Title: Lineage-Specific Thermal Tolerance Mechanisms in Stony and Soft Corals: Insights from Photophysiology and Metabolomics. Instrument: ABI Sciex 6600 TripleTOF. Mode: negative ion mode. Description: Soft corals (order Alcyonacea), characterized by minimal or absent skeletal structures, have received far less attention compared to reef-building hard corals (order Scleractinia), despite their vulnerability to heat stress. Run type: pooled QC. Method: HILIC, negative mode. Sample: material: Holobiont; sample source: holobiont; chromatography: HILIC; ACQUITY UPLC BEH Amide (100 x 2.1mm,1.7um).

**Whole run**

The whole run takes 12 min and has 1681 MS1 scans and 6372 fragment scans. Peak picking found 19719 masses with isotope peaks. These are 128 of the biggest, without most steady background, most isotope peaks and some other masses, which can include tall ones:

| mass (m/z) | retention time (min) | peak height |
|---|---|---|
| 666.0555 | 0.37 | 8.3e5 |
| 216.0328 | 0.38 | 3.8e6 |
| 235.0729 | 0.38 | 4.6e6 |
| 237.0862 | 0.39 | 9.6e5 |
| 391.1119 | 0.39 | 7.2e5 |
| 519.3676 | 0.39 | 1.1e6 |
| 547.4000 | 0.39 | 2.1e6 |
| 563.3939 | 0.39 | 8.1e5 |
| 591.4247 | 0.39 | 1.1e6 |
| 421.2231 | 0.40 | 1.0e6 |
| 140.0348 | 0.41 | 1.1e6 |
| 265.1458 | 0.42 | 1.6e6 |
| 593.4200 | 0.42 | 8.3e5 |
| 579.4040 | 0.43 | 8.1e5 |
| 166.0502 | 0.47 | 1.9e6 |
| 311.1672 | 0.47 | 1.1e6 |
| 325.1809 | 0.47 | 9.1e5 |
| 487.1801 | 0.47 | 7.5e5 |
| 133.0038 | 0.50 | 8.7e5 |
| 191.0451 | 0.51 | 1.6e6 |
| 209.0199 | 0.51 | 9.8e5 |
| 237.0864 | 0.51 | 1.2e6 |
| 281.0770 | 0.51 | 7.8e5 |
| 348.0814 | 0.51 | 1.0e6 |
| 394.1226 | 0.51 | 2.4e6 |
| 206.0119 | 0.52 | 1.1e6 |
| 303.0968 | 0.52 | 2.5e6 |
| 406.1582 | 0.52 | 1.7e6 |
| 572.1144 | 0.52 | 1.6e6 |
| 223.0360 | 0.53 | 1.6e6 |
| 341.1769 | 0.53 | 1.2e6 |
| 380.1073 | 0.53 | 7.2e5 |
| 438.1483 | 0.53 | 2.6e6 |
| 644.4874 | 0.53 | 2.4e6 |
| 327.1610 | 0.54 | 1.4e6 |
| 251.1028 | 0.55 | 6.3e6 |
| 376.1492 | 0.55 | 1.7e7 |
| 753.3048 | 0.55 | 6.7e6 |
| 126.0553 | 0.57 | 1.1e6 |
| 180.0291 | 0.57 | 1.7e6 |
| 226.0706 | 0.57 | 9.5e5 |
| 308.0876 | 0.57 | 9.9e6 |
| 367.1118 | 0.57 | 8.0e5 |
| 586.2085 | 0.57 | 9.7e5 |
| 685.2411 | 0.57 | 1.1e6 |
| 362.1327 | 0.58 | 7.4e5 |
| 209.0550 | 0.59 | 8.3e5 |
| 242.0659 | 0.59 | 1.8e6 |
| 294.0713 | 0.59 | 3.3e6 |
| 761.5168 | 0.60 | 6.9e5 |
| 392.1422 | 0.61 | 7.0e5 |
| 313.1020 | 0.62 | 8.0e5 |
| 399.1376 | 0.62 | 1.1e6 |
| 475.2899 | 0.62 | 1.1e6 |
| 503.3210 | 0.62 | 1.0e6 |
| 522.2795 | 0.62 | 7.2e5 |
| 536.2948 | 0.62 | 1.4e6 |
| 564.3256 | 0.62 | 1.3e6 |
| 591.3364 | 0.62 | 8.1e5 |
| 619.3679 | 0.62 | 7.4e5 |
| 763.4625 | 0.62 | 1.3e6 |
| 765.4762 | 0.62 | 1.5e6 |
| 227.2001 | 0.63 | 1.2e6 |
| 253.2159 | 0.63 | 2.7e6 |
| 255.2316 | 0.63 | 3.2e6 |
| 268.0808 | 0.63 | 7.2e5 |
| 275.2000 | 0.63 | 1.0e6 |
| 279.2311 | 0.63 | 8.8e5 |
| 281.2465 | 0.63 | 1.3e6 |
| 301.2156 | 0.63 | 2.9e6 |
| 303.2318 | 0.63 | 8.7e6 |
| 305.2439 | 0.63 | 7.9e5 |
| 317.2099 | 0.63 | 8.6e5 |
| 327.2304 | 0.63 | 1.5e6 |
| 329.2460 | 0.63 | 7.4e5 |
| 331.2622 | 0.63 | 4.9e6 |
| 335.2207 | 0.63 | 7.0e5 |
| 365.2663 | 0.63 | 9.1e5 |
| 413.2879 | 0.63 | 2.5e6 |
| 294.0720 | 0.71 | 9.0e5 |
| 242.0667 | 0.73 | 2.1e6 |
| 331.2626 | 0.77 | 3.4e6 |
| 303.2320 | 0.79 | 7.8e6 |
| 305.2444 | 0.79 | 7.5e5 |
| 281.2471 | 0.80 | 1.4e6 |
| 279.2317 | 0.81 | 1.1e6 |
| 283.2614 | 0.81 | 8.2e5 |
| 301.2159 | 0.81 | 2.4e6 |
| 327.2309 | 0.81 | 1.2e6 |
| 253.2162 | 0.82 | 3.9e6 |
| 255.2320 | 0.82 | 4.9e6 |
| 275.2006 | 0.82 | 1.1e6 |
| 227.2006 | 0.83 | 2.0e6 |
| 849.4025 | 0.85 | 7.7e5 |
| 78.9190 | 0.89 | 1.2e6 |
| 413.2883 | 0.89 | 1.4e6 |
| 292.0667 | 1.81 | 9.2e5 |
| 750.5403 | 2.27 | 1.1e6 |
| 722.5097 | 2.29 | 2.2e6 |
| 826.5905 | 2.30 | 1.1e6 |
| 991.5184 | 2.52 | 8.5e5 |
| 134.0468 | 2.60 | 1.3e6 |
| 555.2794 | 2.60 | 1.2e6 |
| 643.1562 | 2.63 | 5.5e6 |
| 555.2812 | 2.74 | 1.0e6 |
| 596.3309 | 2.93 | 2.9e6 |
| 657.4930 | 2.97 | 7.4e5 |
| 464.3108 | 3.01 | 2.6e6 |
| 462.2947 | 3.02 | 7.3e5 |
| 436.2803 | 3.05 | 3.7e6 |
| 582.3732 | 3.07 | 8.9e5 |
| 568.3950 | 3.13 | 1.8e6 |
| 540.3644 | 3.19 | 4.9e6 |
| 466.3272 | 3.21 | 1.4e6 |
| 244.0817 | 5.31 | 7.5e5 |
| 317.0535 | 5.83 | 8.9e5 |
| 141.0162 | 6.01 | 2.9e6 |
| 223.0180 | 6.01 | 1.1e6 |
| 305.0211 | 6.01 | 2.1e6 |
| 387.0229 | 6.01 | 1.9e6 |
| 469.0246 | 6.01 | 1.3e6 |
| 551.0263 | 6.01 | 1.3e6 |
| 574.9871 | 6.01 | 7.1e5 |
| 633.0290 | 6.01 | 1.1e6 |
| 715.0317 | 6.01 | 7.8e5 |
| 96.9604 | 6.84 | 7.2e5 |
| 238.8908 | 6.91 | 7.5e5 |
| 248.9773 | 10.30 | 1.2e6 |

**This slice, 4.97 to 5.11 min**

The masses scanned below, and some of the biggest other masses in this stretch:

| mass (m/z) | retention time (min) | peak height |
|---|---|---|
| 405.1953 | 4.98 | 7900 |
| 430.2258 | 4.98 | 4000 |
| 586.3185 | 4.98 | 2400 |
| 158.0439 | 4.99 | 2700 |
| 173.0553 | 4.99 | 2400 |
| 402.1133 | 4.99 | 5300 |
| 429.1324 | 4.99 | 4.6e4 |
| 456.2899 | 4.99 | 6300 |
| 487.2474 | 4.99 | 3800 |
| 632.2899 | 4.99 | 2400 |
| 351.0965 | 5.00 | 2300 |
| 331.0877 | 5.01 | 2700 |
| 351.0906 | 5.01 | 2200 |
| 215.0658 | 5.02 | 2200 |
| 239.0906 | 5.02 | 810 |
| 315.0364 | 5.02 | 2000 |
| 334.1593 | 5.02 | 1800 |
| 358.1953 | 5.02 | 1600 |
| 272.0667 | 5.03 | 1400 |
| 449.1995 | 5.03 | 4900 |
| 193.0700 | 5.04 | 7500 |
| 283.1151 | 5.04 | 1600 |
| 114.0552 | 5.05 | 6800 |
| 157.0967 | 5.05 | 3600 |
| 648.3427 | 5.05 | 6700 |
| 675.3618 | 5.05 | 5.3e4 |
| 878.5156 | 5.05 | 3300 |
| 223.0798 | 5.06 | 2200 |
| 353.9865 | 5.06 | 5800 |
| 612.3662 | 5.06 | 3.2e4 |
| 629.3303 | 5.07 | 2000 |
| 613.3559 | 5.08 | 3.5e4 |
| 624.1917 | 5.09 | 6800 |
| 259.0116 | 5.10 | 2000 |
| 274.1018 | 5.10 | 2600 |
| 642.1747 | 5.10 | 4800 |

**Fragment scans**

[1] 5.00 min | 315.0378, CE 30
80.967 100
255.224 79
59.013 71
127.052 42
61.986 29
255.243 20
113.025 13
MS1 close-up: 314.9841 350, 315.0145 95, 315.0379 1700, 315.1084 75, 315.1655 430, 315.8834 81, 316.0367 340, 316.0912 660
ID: Small ions: 113.025 C5H5O3-, 59.013 C2H3O2-.

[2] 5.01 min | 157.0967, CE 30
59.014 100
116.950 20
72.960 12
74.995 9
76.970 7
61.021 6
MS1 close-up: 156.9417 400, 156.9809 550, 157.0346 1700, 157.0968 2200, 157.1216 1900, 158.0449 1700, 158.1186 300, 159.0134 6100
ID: Candidate ion formulas, none certain: C7H13N2O2-, score 0.08. Small ions: 59.014 C2H3O2-. The spectrum may be mixed.

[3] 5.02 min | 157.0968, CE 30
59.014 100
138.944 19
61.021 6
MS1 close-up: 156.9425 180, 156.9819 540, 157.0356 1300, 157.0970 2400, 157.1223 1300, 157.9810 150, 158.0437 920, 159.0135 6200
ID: Tentative composition C7H13N2O2-. The spectrum may be mixed.
Peak assignments:
- m/z 59.014 C2H3O2- (C5H10N2 lost)

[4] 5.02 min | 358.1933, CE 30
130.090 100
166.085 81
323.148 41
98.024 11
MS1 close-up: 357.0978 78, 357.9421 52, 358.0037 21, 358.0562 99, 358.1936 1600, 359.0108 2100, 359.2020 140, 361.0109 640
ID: Ion formula C16H28N3O6-; adduct and structure open. A better scan would help confirm this.

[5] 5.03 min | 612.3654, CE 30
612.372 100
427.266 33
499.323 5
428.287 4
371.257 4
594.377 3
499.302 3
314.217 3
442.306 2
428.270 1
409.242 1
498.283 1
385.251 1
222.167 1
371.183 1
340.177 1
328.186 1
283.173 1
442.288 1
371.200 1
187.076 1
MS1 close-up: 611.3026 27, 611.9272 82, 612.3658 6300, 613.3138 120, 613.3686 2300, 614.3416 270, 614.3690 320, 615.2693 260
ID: Candidate ion formulas, none certain: C32H55NO8P-, score 0.48.

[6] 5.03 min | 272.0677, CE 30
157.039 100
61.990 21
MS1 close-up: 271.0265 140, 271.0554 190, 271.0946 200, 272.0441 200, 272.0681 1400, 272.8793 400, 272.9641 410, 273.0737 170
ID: Tentative composition C10H14N3O4S-. A better scan would help confirm this.
Peak assignments:
- m/z 157.039 C9H5N2O-

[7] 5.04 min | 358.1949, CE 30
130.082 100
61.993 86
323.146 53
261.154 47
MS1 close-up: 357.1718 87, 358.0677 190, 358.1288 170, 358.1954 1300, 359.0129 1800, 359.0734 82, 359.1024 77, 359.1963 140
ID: Ion formula C16H28N3O6-; adduct and structure open. A better scan would help confirm this. Some main peaks are unassigned, so the spectrum may be mixed.

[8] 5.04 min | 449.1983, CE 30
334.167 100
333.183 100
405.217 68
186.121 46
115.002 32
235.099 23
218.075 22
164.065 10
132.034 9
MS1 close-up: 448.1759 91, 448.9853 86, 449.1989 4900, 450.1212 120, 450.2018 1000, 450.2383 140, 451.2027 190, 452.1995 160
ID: C21H29N4O7-; most likely C21H30N4O7 as [M-H]-. No structure assigned. Class: Polypeptides. A better scan would help confirm this.
Peak assignments:
- m/z 115.002 C4H3O4-
- m/z 218.075 C7H12N3O5-
- m/z 333.183 C18H25N2O4- (C3H4N2O3 lost)
- m/z 334.167 C18H24NO5- (C3H5N3O2 lost)
- m/z 405.217 C20H29N4O5- (CO2 lost)

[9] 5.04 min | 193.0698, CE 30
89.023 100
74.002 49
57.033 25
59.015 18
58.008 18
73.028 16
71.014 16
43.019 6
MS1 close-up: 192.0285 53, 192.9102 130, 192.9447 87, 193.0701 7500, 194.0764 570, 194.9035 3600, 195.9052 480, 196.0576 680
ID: C7H13O6-; most likely C7H14O6 as [M-H]-. No structure assigned.
Peak assignments:
- m/z 43.019 C2H3O- (C5H10O5 lost)
- m/z 57.033 C3H5O- (C4H8O5 lost)
- m/z 59.015 C2H3O2- (C5H10O4 lost)
- m/z 71.014 C3H3O2- (C4H10O4 lost)
- m/z 73.028 C3H5O2- (C4H8O4 lost)
- m/z 89.023 C3H5O3- (C4H8O3 lost)

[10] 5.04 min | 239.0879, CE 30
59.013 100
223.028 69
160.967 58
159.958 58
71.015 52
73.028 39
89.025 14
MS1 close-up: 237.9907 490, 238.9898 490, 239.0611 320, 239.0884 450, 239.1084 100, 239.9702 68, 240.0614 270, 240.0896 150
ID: Small ions: 73.028 C3H5O2-, 71.015 C3H3O2-, 59.013 C2H3O2-. The spectrum may be mixed.

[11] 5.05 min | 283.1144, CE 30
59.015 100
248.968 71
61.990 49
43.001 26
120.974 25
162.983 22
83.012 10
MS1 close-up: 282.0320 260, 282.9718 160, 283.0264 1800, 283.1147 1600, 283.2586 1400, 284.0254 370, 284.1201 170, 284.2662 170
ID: Tentative composition C14H19O6-. A better scan would help confirm this. The spectrum may be mixed.

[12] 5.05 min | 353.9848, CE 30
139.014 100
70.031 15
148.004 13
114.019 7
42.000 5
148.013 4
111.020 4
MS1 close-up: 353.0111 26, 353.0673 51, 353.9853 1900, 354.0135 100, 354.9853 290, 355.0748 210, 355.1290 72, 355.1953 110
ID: Small ions: 114.019 C4H4NO3-, 70.031 C3H4NO-.

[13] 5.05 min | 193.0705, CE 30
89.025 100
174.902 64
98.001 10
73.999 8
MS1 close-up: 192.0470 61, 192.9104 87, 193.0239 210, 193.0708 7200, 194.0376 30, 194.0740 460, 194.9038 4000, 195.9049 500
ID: C7H13O6-; most likely C7H14O6 as [M-H]-. No structure assigned.
Peak assignments:
- m/z 89.025 C3H5O3- (C4H8O3 lost)
Structure candidates for C7H14O6 [M-H]-, most likely first:
- 2-(hydroxymethyl)-6-methyloxane-2,3,4,5-tetrol, CC1OC(O)(CO)C(O)C(O)C1O 10%
- none of these 90%

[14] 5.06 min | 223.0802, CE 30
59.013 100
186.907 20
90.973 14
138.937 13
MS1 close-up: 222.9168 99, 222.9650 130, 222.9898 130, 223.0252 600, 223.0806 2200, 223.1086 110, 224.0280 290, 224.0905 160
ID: Ion formula C8H15O7-; adduct and structure open.
Peak assignments:
- m/z 59.013 C2H3O2- (C6H12O5 lost)

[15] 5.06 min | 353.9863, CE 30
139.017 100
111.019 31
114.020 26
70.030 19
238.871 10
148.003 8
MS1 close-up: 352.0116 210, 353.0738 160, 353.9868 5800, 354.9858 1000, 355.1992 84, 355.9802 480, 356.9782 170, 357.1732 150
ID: Candidate ion formulas, none certain: C12H8N3O6S2-, score 0.20. Small ions: 114.020 C4H4NO3-, 70.030 C3H4NO-.

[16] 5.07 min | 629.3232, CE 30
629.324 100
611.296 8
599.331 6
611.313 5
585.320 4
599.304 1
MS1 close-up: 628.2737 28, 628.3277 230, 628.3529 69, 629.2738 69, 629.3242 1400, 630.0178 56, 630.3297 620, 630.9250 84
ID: Candidate ion formulas, none certain: C34H49N2O7S-, score 0.13. Precursor loses H2O to 611.313.

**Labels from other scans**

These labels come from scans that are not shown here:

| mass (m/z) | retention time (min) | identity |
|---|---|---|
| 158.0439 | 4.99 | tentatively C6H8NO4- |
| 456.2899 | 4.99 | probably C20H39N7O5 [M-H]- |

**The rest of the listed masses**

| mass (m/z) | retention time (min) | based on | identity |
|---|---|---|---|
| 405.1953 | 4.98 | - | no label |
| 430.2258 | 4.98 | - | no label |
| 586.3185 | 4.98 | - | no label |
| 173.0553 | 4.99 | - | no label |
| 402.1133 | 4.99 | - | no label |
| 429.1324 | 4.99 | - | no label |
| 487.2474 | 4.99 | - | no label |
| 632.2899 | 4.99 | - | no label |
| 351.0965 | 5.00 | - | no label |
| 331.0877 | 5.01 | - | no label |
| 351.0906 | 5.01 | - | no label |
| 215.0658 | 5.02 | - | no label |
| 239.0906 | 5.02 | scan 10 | no label |
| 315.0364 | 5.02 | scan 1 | no label |
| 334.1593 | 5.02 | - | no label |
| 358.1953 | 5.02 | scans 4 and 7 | probably C16H28N3O6- |
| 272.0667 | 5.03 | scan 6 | tentatively C10H14N3O4S- |
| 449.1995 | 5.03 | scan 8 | probably C21H30N4O7 [M-H]- |
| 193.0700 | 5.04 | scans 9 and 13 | probably C7H14O6 [M-H]- |
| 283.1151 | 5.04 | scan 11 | tentatively C14H19O6- (the spectrum may be mixed) |
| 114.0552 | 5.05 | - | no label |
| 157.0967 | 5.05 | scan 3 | tentatively C7H13N2O2- (the spectrum may be mixed) |
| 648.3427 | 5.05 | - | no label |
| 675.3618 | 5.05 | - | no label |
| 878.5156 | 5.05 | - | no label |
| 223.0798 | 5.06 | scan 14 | C8H15O7- |
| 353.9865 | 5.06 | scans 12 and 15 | no label |
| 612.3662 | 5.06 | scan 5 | no label |
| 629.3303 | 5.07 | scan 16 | no label |
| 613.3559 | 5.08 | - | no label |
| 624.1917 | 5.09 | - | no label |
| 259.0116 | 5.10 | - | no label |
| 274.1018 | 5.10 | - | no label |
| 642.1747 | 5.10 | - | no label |